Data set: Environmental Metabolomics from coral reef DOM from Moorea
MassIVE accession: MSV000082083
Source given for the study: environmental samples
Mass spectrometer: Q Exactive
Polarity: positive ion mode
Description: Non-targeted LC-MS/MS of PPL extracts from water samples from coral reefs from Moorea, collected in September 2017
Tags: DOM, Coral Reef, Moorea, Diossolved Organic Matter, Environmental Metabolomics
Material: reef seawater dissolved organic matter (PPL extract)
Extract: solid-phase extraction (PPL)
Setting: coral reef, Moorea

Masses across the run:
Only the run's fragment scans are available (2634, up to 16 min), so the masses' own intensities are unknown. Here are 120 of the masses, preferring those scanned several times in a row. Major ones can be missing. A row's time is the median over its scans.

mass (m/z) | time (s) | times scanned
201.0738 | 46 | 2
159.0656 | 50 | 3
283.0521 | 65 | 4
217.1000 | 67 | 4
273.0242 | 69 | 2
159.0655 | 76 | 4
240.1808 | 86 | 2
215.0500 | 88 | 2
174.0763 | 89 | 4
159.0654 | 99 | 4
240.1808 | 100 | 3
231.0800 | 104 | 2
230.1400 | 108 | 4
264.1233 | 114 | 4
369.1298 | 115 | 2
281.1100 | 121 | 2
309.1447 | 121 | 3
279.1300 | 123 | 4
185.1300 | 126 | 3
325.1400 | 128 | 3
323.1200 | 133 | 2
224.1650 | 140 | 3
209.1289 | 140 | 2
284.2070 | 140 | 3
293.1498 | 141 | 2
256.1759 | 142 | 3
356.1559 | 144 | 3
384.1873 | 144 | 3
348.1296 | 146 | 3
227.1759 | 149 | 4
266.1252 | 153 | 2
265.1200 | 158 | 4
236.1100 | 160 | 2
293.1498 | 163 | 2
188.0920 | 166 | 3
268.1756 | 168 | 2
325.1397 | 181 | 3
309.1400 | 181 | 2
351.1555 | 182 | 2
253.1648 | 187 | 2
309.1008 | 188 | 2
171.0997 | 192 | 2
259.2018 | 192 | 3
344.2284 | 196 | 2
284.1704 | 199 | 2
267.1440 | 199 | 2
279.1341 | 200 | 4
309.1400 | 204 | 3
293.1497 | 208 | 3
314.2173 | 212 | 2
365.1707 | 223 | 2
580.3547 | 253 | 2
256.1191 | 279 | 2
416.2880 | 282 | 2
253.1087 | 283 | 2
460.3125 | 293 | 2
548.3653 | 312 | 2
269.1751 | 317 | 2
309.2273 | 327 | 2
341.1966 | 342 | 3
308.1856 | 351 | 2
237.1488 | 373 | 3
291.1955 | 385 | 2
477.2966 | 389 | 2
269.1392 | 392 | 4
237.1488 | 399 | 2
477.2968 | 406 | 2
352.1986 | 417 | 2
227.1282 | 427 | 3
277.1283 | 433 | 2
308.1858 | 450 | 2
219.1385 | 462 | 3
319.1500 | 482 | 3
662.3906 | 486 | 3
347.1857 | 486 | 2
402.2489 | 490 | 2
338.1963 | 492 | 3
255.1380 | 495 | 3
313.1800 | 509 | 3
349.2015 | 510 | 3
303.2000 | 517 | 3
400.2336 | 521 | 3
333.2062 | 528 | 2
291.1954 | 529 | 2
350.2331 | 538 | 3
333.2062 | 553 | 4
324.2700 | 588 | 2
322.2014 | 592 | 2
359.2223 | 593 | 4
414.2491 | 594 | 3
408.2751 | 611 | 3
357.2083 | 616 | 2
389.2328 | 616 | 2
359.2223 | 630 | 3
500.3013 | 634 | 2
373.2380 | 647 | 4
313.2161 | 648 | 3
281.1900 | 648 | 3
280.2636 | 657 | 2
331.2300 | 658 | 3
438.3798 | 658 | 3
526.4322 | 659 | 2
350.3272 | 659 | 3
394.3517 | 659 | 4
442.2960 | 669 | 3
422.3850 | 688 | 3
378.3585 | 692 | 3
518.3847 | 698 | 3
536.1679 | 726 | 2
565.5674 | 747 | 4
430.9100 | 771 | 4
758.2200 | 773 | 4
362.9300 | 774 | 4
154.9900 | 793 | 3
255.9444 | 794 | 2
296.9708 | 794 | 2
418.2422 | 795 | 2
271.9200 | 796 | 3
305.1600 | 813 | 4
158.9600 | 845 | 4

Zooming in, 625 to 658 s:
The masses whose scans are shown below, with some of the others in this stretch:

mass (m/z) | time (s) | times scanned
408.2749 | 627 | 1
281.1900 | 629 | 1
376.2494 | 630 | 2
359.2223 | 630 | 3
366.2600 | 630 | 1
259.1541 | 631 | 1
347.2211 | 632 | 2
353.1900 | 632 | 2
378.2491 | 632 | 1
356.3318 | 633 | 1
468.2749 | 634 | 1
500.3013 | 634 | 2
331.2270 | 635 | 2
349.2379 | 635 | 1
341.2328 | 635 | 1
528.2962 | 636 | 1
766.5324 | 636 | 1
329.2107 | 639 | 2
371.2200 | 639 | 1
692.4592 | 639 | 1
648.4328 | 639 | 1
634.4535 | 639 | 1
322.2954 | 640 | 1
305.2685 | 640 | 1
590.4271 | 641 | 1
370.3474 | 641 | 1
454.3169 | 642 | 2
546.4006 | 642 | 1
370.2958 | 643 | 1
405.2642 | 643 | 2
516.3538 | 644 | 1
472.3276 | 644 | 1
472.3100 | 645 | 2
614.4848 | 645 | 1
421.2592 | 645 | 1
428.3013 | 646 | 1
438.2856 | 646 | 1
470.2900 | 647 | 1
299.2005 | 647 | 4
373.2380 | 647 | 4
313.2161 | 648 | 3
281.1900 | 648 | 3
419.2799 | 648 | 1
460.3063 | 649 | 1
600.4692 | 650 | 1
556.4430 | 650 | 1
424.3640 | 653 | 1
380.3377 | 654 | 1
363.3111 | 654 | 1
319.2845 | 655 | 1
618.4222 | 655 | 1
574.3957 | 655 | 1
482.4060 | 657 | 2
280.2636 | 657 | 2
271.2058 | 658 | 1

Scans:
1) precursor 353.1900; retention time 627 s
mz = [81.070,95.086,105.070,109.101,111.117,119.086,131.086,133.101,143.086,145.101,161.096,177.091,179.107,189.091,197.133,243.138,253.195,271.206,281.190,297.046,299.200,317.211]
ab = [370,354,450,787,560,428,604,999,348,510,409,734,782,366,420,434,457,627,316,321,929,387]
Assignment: Fragments with one fitting formula: 143.086 C11H11+, 133.101 C10H13+, 119.086 C9H11+, 111.117 C8H15+, 109.101 C8H13+, 105.070 C8H9+, 95.086 C7H11+, 81.070 C6H9+. No formula scored well. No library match.

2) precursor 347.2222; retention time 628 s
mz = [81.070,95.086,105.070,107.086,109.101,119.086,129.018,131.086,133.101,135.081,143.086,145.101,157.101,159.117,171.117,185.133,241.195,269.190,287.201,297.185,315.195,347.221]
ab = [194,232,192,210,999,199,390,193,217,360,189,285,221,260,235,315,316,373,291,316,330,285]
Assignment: C21H31O4+; most likely C21H30O4 as [M+H]+. No structure assigned.
Annotated peaks: m/z 81.070 C6H9+; m/z 95.086 C7H11+; m/z 105.070 C8H9+; m/z 107.086 C8H11+; m/z 109.101 C8H13+; m/z 119.086 C9H11+; m/z 129.018 C5H5O4+; m/z 133.101 C10H13+; m/z 135.081 C9H11O+; m/z 143.086 C11H11+; m/z 157.101 C12H13+ (loss of C9H18O4); m/z 159.117 C12H15+ (loss of C9H16O4); m/z 171.117 C13H15+ (loss of C8H16O4); m/z 185.133 C14H17+ (loss of C7H14O4); m/z 241.195 C18H25+ (loss of C3H6O4); m/z 269.190 C19H25O+ (loss of C2H6O3); m/z 287.201 C19H27O2+ (loss of C2H4O2); m/z 297.185 C20H25O2+; m/z 315.195 C20H27O3+ (loss of CH4O); m/z 347.221 C21H31O4+ (precursor)

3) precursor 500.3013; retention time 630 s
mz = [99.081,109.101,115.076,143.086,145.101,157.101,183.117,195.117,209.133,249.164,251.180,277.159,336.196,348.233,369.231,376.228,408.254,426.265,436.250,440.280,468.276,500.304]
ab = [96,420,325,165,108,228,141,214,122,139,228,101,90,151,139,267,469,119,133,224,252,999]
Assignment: Mass differences fit CH4O to 468.276, C2H4O2 to 440.280. Formula candidates: C29H42NO6+, score 0.90. Under C29H42NO6+: assigned product ions: 468.276 C28H38NO5+, 440.280 C27H38NO4+, 436.250 C27H34NO4+, 426.265 C26H36NO4+, 408.254 C26H34NO3+, 348.233 C24H30NO+, 336.196 C22H26NO2+, 277.159 C20H21O+, 251.180 C19H23+, 249.164 C19H21+, 209.133 C16H17+, 195.117 C15H15+, 183.117 C14H15+, 157.101 C12H13+, 143.086 C11H11+, 115.076 C6H11O2+, 109.101 C8H13+, 99.081 C6H11O+. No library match.

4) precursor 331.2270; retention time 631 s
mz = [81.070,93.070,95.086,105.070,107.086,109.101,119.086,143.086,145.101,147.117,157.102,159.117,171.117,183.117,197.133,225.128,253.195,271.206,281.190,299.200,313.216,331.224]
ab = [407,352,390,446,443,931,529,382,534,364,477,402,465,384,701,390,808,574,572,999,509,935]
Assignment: The ion is C21H31O3+.
Annotated peaks: m/z 81.070 C6H9+; m/z 93.070 C7H9+; m/z 95.086 C7H11+; m/z 105.070 C8H9+; m/z 107.086 C8H11+; m/z 109.101 C8H13+; m/z 119.086 C9H11+; m/z 143.086 C11H11+ (loss of C10H20O3); m/z 147.117 C11H15+ (loss of C10H16O3); m/z 157.102 C12H13+ (loss of C9H18O3); m/z 159.117 C12H15+ (loss of C9H16O3); m/z 171.117 C13H15+ (loss of C8H16O3); m/z 183.117 C14H15+ (loss of C7H16O3); m/z 197.133 C15H17+ (loss of C6H14O3); m/z 253.195 C19H25+ (loss of C2H6O3); m/z 271.206 C19H27O+ (loss of C2H4O2); m/z 281.190 C20H25O+; m/z 299.200 C20H27O2+ (loss of CH4O); m/z 313.216 C21H29O2+ (loss of H2O); m/z 331.224 C21H31O3+ (precursor)

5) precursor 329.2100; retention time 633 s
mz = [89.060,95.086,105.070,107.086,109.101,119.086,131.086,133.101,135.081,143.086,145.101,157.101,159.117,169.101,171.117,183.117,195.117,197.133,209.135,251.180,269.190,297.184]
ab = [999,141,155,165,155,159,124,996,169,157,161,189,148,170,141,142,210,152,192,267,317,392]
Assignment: The ion is C21H29O3+.
Annotated peaks: m/z 95.086 C7H11+; m/z 105.070 C8H9+; m/z 107.086 C8H11+; m/z 109.101 C8H13+; m/z 119.086 C9H11+; m/z 133.101 C10H13+ (loss of C11H16O3); m/z 135.081 C9H11O+ (loss of C12H18O2); m/z 143.086 C11H11+ (loss of C10H18O3); m/z 157.101 C12H13+ (loss of C9H16O3); m/z 159.117 C12H15+ (loss of C9H14O3); m/z 169.101 C13H13+ (loss of C8H16O3); m/z 171.117 C13H15+ (loss of C8H14O3); m/z 183.117 C14H15+ (loss of C7H14O3); m/z 195.117 C15H15+ (loss of C6H14O3); m/z 197.133 C15H17+ (loss of C6H12O3); m/z 251.180 C19H23+ (loss of C2H6O3); m/z 269.190 C19H25O+ (loss of C2H4O2); m/z 297.184 C20H25O2+ (loss of CH4O)

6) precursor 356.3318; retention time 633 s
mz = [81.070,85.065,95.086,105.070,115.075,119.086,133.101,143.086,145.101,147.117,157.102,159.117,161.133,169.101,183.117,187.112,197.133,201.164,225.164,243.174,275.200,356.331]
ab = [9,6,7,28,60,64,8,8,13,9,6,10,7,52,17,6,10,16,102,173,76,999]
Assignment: Fragments with one fitting formula: 159.117 C12H15+, 119.086 C9H11+, 115.075 C6H11O2+, 105.070 C8H9+, 81.070 C6H9+. No formula scored well. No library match.

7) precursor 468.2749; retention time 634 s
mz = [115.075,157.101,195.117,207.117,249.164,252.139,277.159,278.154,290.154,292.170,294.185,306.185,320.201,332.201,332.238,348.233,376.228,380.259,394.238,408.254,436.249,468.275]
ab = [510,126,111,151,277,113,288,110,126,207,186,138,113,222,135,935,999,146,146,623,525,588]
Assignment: The ion is C28H38NO5+.
Annotated peaks: m/z 115.075 C6H11O2+; m/z 157.101 C12H13+; m/z 195.117 C15H15+; m/z 207.117 C16H15+; m/z 249.164 C19H21+; m/z 252.139 C17H18NO+; m/z 277.159 C20H21O+ (loss of C8H17NO4); m/z 278.154 C19H20NO+ (loss of C9H18O4); m/z 290.154 C20H20NO+ (loss of C8H18O4); m/z 292.170 C20H22NO+ (loss of C8H16O4); m/z 294.185 C20H24NO+ (loss of C8H14O4); m/z 306.185 C21H24NO+ (loss of C7H14O4); m/z 320.201 C22H26NO+ (loss of C6H12O4); m/z 332.201 C23H26NO+ (loss of C5H12O4); m/z 332.238 C24H30N+ (loss of C4H8O5); m/z 348.233 C24H30NO+ (loss of C4H8O4); m/z 376.228 C25H30NO2+ (loss of C3H8O3); m/z 380.259 C25H34NO2+ (loss of C3H4O3); m/z 394.238 C25H32NO3+ (loss of C3H6O2); m/z 408.254 C26H34NO3+ (loss of C2H4O2); m/z 436.249 C27H34NO4+ (loss of CH4O); m/z 468.275 C28H38NO5+ (precursor)

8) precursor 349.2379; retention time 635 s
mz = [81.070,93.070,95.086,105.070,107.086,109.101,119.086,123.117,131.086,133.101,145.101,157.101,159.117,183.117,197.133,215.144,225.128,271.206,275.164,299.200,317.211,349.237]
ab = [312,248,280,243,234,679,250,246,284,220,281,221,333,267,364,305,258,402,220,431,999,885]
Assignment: The ion is C21H33O4+.
Annotated peaks: m/z 81.070 C6H9+; m/z 93.070 C7H9+; m/z 95.086 C7H11+; m/z 105.070 C8H9+; m/z 107.086 C8H11+; m/z 109.101 C8H13+; m/z 119.086 C9H11+; m/z 123.117 C9H15+; m/z 133.101 C10H13+; m/z 157.101 C12H13+ (loss of C9H20O4); m/z 159.117 C12H15+ (loss of C9H18O4); m/z 183.117 C14H15+; m/z 215.144 C15H19O+ (loss of C6H14O3); m/z 271.206 C19H27O+ (loss of C2H6O3); m/z 275.164 C17H23O3+ (loss of C4H10O); m/z 299.200 C20H27O2+; m/z 317.211 C20H29O3+ (loss of CH4O); m/z 349.237 C21H33O4+ (precursor)

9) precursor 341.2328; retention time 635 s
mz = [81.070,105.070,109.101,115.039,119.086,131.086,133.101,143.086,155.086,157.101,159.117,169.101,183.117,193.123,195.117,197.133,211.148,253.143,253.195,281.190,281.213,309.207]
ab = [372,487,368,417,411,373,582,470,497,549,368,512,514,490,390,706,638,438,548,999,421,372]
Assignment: C19H33O5+; most likely C19H32O5 as [M+H]+. No structure assigned. This scan alone may not settle the call.
Annotated peaks: m/z 81.070 C6H9+; m/z 105.070 C8H9+; m/z 109.101 C8H13+; m/z 115.039 C5H7O3+; m/z 119.086 C9H11+; m/z 133.101 C10H13+; m/z 143.086 C11H11+; m/z 155.086 C12H11+; m/z 157.101 C12H13+; m/z 159.117 C12H15+; m/z 169.101 C13H13+; m/z 183.117 C14H15+; m/z 193.123 C12H17O2+ (loss of C7H16O3); m/z 211.148 C16H19+; m/z 253.143 C14H21O4+ (loss of C5H12O); m/z 309.207 C18H29O4+ (loss of CH4O)

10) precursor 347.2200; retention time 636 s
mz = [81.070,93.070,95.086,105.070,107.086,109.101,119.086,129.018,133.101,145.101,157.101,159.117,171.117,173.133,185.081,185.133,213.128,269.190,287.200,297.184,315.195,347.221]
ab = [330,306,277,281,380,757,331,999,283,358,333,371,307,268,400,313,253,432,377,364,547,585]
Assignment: Best ion formula, uncertain: C19H32NaO4+. Another ion of the same compound would help confirm this.
Annotated peaks: m/z 81.070 C6H9+; m/z 93.070 C7H9+; m/z 95.086 C7H11+; m/z 105.070 C8H9+; m/z 107.086 C8H11+; m/z 109.101 C8H13+; m/z 119.086 C9H11+; m/z 129.018 C5H5O4+; m/z 133.101 C10H13+; m/z 157.101 C12H13+; m/z 159.117 C12H15+; m/z 171.117 C13H15+; m/z 173.133 C13H17+; m/z 185.081 C9H13O4+ (loss of C10H19Na); m/z 185.133 C14H17+; m/z 269.190 C19H25O+; m/z 287.200 C19H27O2+; m/z 347.221 C19H32NaO4+ (precursor)

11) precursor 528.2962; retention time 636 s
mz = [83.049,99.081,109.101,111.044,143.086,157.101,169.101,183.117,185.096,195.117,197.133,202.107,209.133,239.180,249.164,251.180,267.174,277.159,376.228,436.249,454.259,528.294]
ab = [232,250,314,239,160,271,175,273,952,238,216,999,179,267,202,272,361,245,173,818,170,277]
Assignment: Best ion formula, uncertain: C30H42NO7+.
Annotated peaks: m/z 83.049 C5H7O+; m/z 99.081 C6H11O+; m/z 109.101 C8H13+; m/z 111.044 C6H7O2+; m/z 143.086 C11H11+; m/z 157.101 C12H13+; m/z 169.101 C13H13+; m/z 183.117 C14H15+; m/z 185.096 C13H13O+; m/z 195.117 C15H15+; m/z 197.133 C15H17+; m/z 202.107 C9H16NO4+; m/z 209.133 C16H17+; m/z 239.180 C18H23+; m/z 249.164 C19H21+; m/z 251.180 C19H23+; m/z 267.174 C19H23O+; m/z 277.159 C20H21O+; m/z 376.228 C25H30NO2+ (loss of C5H12O5); m/z 436.249 C27H34NO4+ (loss of C3H8O3); m/z 454.259 C27H36NO5+ (loss of C3H6O2); m/z 528.294 C30H42NO7+ (precursor)

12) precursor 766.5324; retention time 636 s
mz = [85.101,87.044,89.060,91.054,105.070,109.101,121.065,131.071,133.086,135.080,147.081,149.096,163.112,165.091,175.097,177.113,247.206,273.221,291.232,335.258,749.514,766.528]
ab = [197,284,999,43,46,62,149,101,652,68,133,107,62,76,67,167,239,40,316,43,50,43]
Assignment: Tentatively CCCCCCCCCc1ccc(OCCOCCOCCOCCOCCOCCOCCOCCOCCOCCOCCOCCO)cc1 or a related isomer (C39H72O13, [M+NH4]+).
Candidates for C39H72O13 [M+NH4]+, with the chance of each: CCCCCCCCCc1ccc(OCCOCCOCCOCCOCCOCCOCCOCCOCCOCCOCCOCCO)cc1, p=33%; CCCCCCC(C)(C)c1ccc(OCCOCCOCCOCCOCCOCCOCCOCCOCCOCCOCCOCCO)cc1, p=4%; something else, p=63%
Annotated peaks: m/z 85.101 C6H13+; m/z 87.044 C4H7O2+; m/z 89.060 C4H9O2+; m/z 91.054 C7H7+; m/z 105.070 C8H9+; m/z 109.101 C8H13+; m/z 121.065 C8H9O+; m/z 131.071 C6H11O3+; m/z 133.086 C6H13O3+; m/z 135.080 C9H11O+; m/z 147.081 C10H11O+; m/z 149.096 C10H13O+; m/z 163.112 C11H15O+; m/z 165.091 C10H13O2+; m/z 175.097 C8H15O4+; m/z 177.113 C8H17O4+; m/z 247.206 C17H27O+; m/z 273.221 C19H29O+; m/z 291.232 C19H31O2+; m/z 335.258 C21H35O3+; m/z 766.528 C39H76NO13+ (precursor)

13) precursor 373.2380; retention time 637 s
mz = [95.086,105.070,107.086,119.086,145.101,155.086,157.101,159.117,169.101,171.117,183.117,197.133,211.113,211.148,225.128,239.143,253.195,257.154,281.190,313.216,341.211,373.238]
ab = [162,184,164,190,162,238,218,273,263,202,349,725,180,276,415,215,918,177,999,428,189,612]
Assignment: The ion is C23H33O4+.
Annotated peaks: m/z 95.086 C7H11+; m/z 105.070 C8H9+; m/z 107.086 C8H11+; m/z 119.086 C9H11+; m/z 155.086 C12H11+; m/z 157.101 C12H13+; m/z 159.117 C12H15+; m/z 169.101 C13H13+; m/z 171.117 C13H15+; m/z 183.117 C14H15+ (loss of C9H18O4); m/z 197.133 C15H17+ (loss of C8H16O4); m/z 211.113 C15H15O+ (loss of C8H18O3); m/z 211.148 C16H19+ (loss of C7H14O4); m/z 225.128 C16H17O+ (loss of C7H16O3); m/z 239.143 C17H19O+ (loss of C6H14O3); m/z 253.195 C19H25+ (loss of C4H8O4); m/z 257.154 C17H21O2+ (loss of C6H12O2); m/z 281.190 C20H25O+ (loss of C3H8O3); m/z 313.216 C21H29O2+ (loss of C2H4O2); m/z 341.211 C22H29O3+ (loss of CH4O); m/z 373.238 C23H33O4+ (precursor)

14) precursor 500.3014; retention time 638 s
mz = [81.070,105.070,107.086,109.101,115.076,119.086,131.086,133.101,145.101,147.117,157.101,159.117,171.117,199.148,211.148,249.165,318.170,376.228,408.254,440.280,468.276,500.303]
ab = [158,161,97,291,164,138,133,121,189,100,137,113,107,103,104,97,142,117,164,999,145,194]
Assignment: The ion is C29H42NO6+.
Annotated peaks: m/z 81.070 C6H9+; m/z 105.070 C8H9+; m/z 107.086 C8H11+; m/z 109.101 C8H13+; m/z 115.076 C6H11O2+; m/z 119.086 C9H11+; m/z 133.101 C10H13+; m/z 147.117 C11H15+; m/z 157.101 C12H13+; m/z 159.117 C12H15+; m/z 171.117 C13H15+; m/z 199.148 C15H19+; m/z 211.148 C16H19+; m/z 249.165 C19H21+; m/z 318.170 C18H24NO4+ (loss of C11H18O2); m/z 408.254 C26H34NO3+ (loss of C3H8O3); m/z 440.280 C27H38NO4+ (loss of C2H4O2); m/z 468.276 C28H38NO5+ (loss of CH4O); m/z 500.303 C29H42NO6+ (precursor)

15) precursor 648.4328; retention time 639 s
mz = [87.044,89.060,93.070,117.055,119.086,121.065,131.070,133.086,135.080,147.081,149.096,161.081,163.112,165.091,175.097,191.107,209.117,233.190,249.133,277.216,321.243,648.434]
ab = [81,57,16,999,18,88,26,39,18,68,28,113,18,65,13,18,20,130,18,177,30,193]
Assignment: C33H62NO11+; most likely C33H58O11 as [M+NH4]+. No structure assigned. Class: Benzene and substituted derivatives.
Candidates for C33H58O11 [M+NH4]+, with the chance of each: COC(=O)COCCOCCOCCOCCOCCOCCOCCOCCOc1ccc(C(C)(C)CC(C)(C)C)cc1 (in silico), p=19%; CCCCCCCCc1ccc(OCCOCCOCCOCCOCCOCCOCCOCCOCC(=O)OC)cc1, p=4%; something else, p=77%
Annotated peaks: m/z 87.044 C4H7O2+; m/z 89.060 C4H9O2+; m/z 117.055 C5H9O3+; m/z 121.065 C8H9O+; m/z 147.081 C10H11O+; m/z 161.081 C7H13O4+; m/z 165.091 C10H13O2+; m/z 233.190 C16H25O+; m/z 277.216 C18H29O2+; m/z 648.434 C33H62NO11+ (precursor)

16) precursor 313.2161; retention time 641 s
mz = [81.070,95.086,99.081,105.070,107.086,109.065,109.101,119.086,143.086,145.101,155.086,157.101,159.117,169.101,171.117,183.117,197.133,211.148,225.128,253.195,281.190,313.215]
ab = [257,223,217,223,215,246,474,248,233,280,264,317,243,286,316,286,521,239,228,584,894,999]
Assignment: The ion is C21H29O2+.
Annotated peaks: m/z 81.070 C6H9+; m/z 95.086 C7H11+; m/z 99.081 C6H11O+; m/z 105.070 C8H9+; m/z 107.086 C8H11+; m/z 109.065 C7H9O+; m/z 109.101 C8H13+; m/z 119.086 C9H11+ (loss of C12H18O2); m/z 143.086 C11H11+ (loss of C10H18O2); m/z 155.086 C12H11+ (loss of C9H18O2); m/z 157.101 C12H13+ (loss of C9H16O2); m/z 159.117 C12H15+ (loss of C9H14O2); m/z 169.101 C13H13+ (loss of C8H16O2); m/z 171.117 C13H15+ (loss of C8H14O2); m/z 183.117 C14H15+ (loss of C7H14O2); m/z 197.133 C15H17+ (loss of C6H12O2); m/z 211.148 C16H19+ (loss of C5H10O2); m/z 225.128 C16H17O+ (loss of C5H12O); m/z 253.195 C19H25+ (loss of C2H4O2); m/z 281.190 C20H25O+ (loss of CH4O); m/z 313.215 C21H29O2+ (precursor)

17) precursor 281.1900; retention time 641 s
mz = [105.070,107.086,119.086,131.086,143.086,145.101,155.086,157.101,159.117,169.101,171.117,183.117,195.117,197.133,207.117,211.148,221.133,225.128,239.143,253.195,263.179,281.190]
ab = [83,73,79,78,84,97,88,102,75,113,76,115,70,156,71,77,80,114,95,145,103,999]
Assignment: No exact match. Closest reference: 7-hydroxy-10-(hydroxymethyl)-4,8,11,15-tetramethylbicyclo[11.2.0]pentadeca-4,8,14-trien-6-one, CC1=CC(=O)C(O)C(C)=CC(CO)C(C)CC2C=C(C)C2CC1 ([M+H-2H2O]+ 283.2056), shifted by -2.0157 (-H2). That gives C20H25O+. The link is tentative.
Annotated peaks: m/z 105.070 C8H9+ (loss of C12H16O); m/z 107.086 C8H11+ (loss of C12H14O); m/z 119.086 C9H11+ (loss of C11H14O); m/z 143.086 C11H11+ (loss of C9H14O); m/z 155.086 C12H11+ (loss of C8H14O); m/z 157.101 C12H13+ (loss of C8H12O); m/z 159.117 C12H15+ (loss of C8H10O); m/z 169.101 C13H13+ (loss of C7H12O); m/z 171.117 C13H15+ (loss of C7H10O); m/z 183.117 C14H15+ (loss of C6H10O); m/z 195.117 C15H15+ (loss of C5H10O); m/z 197.133 C15H17+ (loss of C5H8O); m/z 207.117 C16H15+ (loss of C4H10O); m/z 211.148 C16H19+ (loss of C4H6O); m/z 221.133 C17H17+ (loss of C3H8O); m/z 225.128 C16H17O+ (loss of C4H8); m/z 239.143 C17H19O+ (loss of C3H6); m/z 253.195 C19H25+ (loss of CO); m/z 263.179 C20H23+ (loss of H2O); m/z 281.190 C20H25O+ (precursor)

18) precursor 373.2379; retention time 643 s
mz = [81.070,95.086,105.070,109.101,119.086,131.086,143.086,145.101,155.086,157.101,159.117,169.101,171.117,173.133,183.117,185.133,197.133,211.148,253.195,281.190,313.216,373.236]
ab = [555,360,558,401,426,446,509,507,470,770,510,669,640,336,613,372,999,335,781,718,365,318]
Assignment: The ion is C23H33O4+.
Annotated peaks: m/z 81.070 C6H9+; m/z 95.086 C7H11+; m/z 105.070 C8H9+; m/z 109.101 C8H13+; m/z 119.086 C9H11+; m/z 143.086 C11H11+; m/z 155.086 C12H11+; m/z 157.101 C12H13+; m/z 159.117 C12H15+; m/z 169.101 C13H13+; m/z 171.117 C13H15+; m/z 173.133 C13H17+; m/z 183.117 C14H15+ (loss of C9H18O4); m/z 185.133 C14H17+ (loss of C9H16O4); m/z 197.133 C15H17+ (loss of C8H16O4); m/z 211.148 C16H19+ (loss of C7H14O4); m/z 253.195 C19H25+ (loss of C4H8O4); m/z 281.190 C20H25O+ (loss of C3H8O3); m/z 313.216 C21H29O2+ (loss of C2H4O2); m/z 373.236 C23H33O4+ (precursor)

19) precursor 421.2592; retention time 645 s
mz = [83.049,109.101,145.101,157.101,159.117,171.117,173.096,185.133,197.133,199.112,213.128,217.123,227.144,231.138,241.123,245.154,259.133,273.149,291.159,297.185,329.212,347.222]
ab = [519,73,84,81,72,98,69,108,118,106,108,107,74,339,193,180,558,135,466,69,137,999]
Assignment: The ion is C24H37O6+.
Annotated peaks: m/z 83.049 C5H7O+; m/z 109.101 C8H13+; m/z 157.101 C12H13+; m/z 159.117 C12H15+; m/z 171.117 C13H15+; m/z 173.096 C12H13O+; m/z 185.133 C14H17+; m/z 197.133 C15H17+; m/z 199.112 C14H15O+; m/z 213.128 C15H17O+; m/z 217.123 C14H17O2+; m/z 227.144 C16H19O+ (loss of C8H18O5); m/z 231.138 C15H19O2+ (loss of C9H18O4); m/z 245.154 C16H21O2+ (loss of C8H16O4); m/z 259.133 C16H19O3+ (loss of C8H18O3); m/z 273.149 C17H21O3+ (loss of C7H16O3); m/z 291.159 C17H23O4+ (loss of C7H14O2); m/z 329.212 C21H29O3+ (loss of C3H8O3); m/z 347.222 C21H31O4+ (loss of C3H6O2)

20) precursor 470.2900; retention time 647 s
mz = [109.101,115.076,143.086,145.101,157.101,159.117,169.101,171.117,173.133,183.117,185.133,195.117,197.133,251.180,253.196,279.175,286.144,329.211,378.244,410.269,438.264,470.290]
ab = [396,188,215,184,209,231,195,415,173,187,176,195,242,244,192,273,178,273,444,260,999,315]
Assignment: The ion is C28H40NO5+.
Annotated peaks: m/z 109.101 C8H13+; m/z 115.076 C6H11O2+; m/z 143.086 C11H11+; m/z 157.101 C12H13+; m/z 159.117 C12H15+; m/z 169.101 C13H13+; m/z 171.117 C13H15+; m/z 173.133 C13H17+; m/z 183.117 C14H15+; m/z 185.133 C14H17+; m/z 195.117 C15H15+; m/z 197.133 C15H17+; m/z 251.180 C19H23+; m/z 253.196 C19H25+; m/z 279.175 C20H23O+ (loss of C8H17NO4); m/z 286.144 C17H20NO3+ (loss of C11H20O2); m/z 329.211 C21H29O3+ (loss of C7H11NO2); m/z 378.244 C25H32NO2+ (loss of C3H8O3); m/z 410.269 C26H36NO3+ (loss of C2H4O2); m/z 438.264 C27H36NO4+ (loss of CH4O); m/z 470.290 C28H40NO5+ (precursor)

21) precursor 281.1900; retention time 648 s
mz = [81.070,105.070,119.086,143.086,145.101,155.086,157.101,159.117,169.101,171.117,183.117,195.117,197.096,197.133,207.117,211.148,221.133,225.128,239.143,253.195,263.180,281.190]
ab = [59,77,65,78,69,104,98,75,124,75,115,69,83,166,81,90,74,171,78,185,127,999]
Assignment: The ion is C20H25O+.
Annotated peaks: m/z 81.070 C6H9+; m/z 105.070 C8H9+ (loss of C12H16O); m/z 119.086 C9H11+ (loss of C11H14O); m/z 143.086 C11H11+ (loss of C9H14O); m/z 155.086 C12H11+ (loss of C8H14O); m/z 157.101 C12H13+ (loss of C8H12O); m/z 159.117 C12H15+ (loss of C8H10O); m/z 169.101 C13H13+ (loss of C7H12O); m/z 171.117 C13H15+ (loss of C7H10O); m/z 183.117 C14H15+ (loss of C6H10O); m/z 195.117 C15H15+ (loss of C5H10O); m/z 197.096 C14H13O+ (loss of C6H12); m/z 197.133 C15H17+ (loss of C5H8O); m/z 207.117 C16H15+ (loss of C4H10O); m/z 211.148 C16H19+ (loss of C4H6O); m/z 221.133 C17H17+ (loss of C3H8O); m/z 225.128 C16H17O+ (loss of C4H8); m/z 239.143 C17H19O+ (loss of C3H6); m/z 253.195 C19H25+ (loss of CO); m/z 263.180 C20H23+ (loss of H2O); m/z 281.190 C20H25O+ (precursor)

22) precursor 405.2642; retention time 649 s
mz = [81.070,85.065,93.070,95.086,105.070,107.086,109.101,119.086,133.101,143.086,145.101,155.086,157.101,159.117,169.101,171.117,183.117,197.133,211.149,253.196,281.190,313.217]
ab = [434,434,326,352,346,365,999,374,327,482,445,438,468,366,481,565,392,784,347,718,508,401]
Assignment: The ion is C24H37O5+.
Annotated peaks: m/z 81.070 C6H9+; m/z 85.065 C5H9O+; m/z 93.070 C7H9+; m/z 95.086 C7H11+; m/z 105.070 C8H9+; m/z 107.086 C8H11+; m/z 109.101 C8H13+; m/z 119.086 C9H11+; m/z 133.101 C10H13+; m/z 143.086 C11H11+; m/z 155.086 C12H11+; m/z 157.101 C12H13+; m/z 159.117 C12H15+; m/z 169.101 C13H13+; m/z 171.117 C13H15+; m/z 183.117 C14H15+; m/z 197.133 C15H17+; m/z 211.149 C16H19+ (loss of C8H18O5); m/z 253.196 C19H25+ (loss of C5H12O5); m/z 313.217 C21H29O2+ (loss of C3H8O3)

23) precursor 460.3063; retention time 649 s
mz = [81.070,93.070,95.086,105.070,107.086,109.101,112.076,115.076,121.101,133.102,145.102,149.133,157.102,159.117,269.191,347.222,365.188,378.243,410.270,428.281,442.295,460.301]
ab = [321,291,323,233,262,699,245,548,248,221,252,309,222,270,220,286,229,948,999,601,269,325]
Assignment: The ion is C27H42NO5+.
Annotated peaks: m/z 81.070 C6H9+; m/z 93.070 C7H9+; m/z 95.086 C7H11+; m/z 105.070 C8H9+; m/z 107.086 C8H11+; m/z 109.101 C8H13+; m/z 112.076 C6H10NO+; m/z 115.076 C6H11O2+; m/z 121.101 C9H13+; m/z 133.102 C10H13+; m/z 149.133 C11H17+; m/z 157.102 C12H13+; m/z 159.117 C12H15+; m/z 269.191 C19H25O+ (loss of C8H17NO4); m/z 347.222 C21H31O4+ (loss of C6H11NO); m/z 378.243 C25H32NO2+; m/z 410.270 C26H36NO3+; m/z 428.281 C26H38NO4+ (loss of CH4O); m/z 442.295 C27H40NO4+ (loss of H2O); m/z 460.301 C27H42NO5+ (precursor)

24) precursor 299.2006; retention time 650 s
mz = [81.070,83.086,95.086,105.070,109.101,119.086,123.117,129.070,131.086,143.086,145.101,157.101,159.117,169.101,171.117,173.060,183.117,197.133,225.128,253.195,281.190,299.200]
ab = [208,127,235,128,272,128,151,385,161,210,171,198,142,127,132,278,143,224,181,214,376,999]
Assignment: The ion is C20H27O2+.
Annotated peaks: m/z 81.070 C6H9+; m/z 83.086 C6H11+; m/z 95.086 C7H11+; m/z 105.070 C8H9+ (loss of C12H18O2); m/z 109.101 C8H13+ (loss of C12H14O2); m/z 119.086 C9H11+ (loss of C11H16O2); m/z 123.117 C9H15+ (loss of C11H12O2); m/z 129.070 C10H9+ (loss of C10H18O2); m/z 143.086 C11H11+ (loss of C9H16O2); m/z 157.101 C12H13+ (loss of C8H14O2); m/z 159.117 C12H15+ (loss of C8H12O2); m/z 169.101 C13H13+ (loss of C7H14O2); m/z 171.117 C13H15+ (loss of C7H12O2); m/z 173.060 C11H9O2+ (loss of C9H18); m/z 183.117 C14H15+ (loss of C6H12O2); m/z 197.133 C15H17+ (loss of C5H10O2); m/z 225.128 C16H17O+ (loss of C4H10O); m/z 253.195 C19H25+ (loss of CH2O2); m/z 281.190 C20H25O+ (loss of H2O); m/z 299.200 C20H27O2+ (precursor)

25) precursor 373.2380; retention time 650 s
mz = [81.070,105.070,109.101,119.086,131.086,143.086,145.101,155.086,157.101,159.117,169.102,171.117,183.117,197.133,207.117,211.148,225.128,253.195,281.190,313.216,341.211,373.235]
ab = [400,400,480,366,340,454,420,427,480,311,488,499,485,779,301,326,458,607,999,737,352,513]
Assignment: The ion is C23H33O4+.
Annotated peaks: m/z 81.070 C6H9+; m/z 105.070 C8H9+; m/z 109.101 C8H13+; m/z 119.086 C9H11+; m/z 143.086 C11H11+; m/z 155.086 C12H11+; m/z 157.101 C12H13+; m/z 159.117 C12H15+; m/z 169.102 C13H13+; m/z 171.117 C13H15+; m/z 183.117 C14H15+ (loss of C9H18O4); m/z 197.133 C15H17+ (loss of C8H16O4); m/z 211.148 C16H19+ (loss of C7H14O4); m/z 225.128 C16H17O+ (loss of C7H16O3); m/z 253.195 C19H25+ (loss of C4H8O4); m/z 281.190 C20H25O+ (loss of C3H8O3); m/z 313.216 C21H29O2+ (loss of C2H4O2); m/z 341.211 C22H29O3+ (loss of CH4O); m/z 373.235 C23H33O4+ (precursor)

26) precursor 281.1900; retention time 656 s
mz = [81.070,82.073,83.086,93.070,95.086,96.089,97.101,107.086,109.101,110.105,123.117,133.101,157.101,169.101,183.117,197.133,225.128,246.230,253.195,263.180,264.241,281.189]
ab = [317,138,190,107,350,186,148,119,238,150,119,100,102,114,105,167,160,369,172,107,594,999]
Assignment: The ion is C20H25O+. This scan alone may not settle the call.
Annotated peaks: m/z 81.070 C6H9+; m/z 83.086 C6H11+ (loss of C14H14O); m/z 93.070 C7H9+ (loss of C13H16O); m/z 95.086 C7H11+ (loss of C13H14O); m/z 97.101 C7H13+ (loss of C13H12O); m/z 107.086 C8H11+ (loss of C12H14O); m/z 109.101 C8H13+ (loss of C12H12O); m/z 123.117 C9H15+ (loss of C11H10O); m/z 133.101 C10H13+ (loss of C10H12O); m/z 157.101 C12H13+ (loss of C8H12O); m/z 169.101 C13H13+ (loss of C7H12O); m/z 183.117 C14H15+ (loss of C6H10O); m/z 197.133 C15H17+ (loss of C5H8O); m/z 225.128 C16H17O+ (loss of C4H8); m/z 253.195 C19H25+ (loss of CO); m/z 263.180 C20H23+ (loss of H2O); m/z 281.189 C20H25O+ (precursor)

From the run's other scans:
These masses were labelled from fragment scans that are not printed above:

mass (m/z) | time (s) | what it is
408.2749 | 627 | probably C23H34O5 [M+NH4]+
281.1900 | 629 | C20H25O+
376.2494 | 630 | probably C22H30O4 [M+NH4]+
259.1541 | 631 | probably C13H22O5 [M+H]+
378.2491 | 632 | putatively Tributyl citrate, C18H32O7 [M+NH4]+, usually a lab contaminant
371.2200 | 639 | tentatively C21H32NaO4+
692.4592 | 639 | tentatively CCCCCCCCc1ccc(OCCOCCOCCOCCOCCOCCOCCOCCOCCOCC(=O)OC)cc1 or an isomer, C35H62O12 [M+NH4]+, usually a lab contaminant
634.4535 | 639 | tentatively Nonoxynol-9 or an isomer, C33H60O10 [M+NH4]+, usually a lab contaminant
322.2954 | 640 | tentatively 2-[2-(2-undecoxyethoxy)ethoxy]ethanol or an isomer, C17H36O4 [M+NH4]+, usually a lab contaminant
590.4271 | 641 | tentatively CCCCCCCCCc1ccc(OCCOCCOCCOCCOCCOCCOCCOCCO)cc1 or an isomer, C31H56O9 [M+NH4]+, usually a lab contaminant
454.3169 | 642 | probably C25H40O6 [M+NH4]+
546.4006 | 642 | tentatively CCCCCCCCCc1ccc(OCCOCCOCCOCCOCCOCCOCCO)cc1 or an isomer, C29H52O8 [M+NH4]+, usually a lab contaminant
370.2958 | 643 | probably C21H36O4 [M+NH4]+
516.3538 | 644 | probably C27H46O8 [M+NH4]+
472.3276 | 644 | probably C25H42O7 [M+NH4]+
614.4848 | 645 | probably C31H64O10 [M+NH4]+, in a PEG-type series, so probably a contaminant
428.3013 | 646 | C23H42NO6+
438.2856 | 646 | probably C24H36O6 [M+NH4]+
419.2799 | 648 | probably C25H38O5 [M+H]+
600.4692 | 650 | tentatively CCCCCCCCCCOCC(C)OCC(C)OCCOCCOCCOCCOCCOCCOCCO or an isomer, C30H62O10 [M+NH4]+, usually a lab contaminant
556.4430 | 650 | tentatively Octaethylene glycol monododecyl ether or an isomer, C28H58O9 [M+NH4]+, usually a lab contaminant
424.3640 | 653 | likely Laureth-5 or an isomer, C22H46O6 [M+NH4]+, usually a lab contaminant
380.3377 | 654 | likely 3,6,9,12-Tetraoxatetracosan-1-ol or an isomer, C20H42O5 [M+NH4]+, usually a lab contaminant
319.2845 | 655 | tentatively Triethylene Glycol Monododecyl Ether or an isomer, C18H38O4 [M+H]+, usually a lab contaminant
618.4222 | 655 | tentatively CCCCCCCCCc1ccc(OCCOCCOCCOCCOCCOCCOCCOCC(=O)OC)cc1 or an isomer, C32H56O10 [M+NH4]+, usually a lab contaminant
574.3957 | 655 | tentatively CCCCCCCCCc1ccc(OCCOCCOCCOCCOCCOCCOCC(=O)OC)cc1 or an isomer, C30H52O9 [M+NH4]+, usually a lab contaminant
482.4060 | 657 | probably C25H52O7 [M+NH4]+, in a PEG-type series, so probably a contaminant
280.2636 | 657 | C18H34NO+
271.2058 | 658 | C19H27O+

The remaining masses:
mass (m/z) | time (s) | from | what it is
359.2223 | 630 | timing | probably [M+H]+ of the molecule that gives 376.2494 (C22H30O4)
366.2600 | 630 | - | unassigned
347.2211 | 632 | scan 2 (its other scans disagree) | probably C21H30O4 [M+H]+
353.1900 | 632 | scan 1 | unassigned
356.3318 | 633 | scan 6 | unassigned
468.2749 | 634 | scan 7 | C28H38NO5+
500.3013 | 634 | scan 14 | C29H42NO6+
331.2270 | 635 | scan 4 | C21H31O3+
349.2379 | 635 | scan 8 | C21H33O4+
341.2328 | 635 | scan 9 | probably C19H32O5 [M+H]+
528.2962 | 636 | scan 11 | tentatively C30H42NO7+
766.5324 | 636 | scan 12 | tentatively CCCCCCCCCc1ccc(OCCOCCOCCOCCOCCOCCOCCOCCOCCOCCOCCOCCO)cc1 or an isomer, C39H72O13 [M+NH4]+, usually a lab contaminant
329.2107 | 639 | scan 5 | C21H29O3+
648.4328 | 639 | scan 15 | probably C33H58O11 [M+NH4]+
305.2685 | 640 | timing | probably [M+H]+ of the molecule that gives 322.2954 (tentatively 2-[2-(2-undecoxyethoxy)ethoxy]ethanol or an isomer), usually a lab contaminant
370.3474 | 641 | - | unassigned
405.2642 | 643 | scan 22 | C24H37O5+
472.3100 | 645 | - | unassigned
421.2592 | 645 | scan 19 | C24H37O6+
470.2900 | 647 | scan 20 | C28H40NO5+
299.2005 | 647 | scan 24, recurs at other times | C20H27O2+ (perhaps background, or a peak's tail)
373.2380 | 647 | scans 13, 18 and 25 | C23H33O4+
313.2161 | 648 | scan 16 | C21H29O2+
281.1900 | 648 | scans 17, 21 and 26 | C20H25O+
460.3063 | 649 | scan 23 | C27H42NO5+
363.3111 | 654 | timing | probably [M+H]+ of the molecule that gives 380.3377 (likely 3,6,9,12-Tetraoxatetracosan-1-ol or an isomer), usually a lab contaminant

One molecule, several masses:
- At 630 s, 2 masses probably come from one molecule, C22H30O4: 376.2494 [M+NH4]+ and 359.2223 [M+H]+.
- At 640 s, 2 masses probably come from one molecule, tentatively 2-[2-(2-undecoxyethoxy)ethoxy]ethanol or an isomer (C17H36O4), usually a lab contaminant: 322.2954 [M+NH4]+ and 305.2685 [M+H]+.
- At 654 s, 2 masses probably come from one molecule, likely 3,6,9,12-Tetraoxatetracosan-1-ol or an isomer (C20H42O5), usually a lab contaminant: 380.3377 [M+NH4]+ and 363.3111 [M+H]+.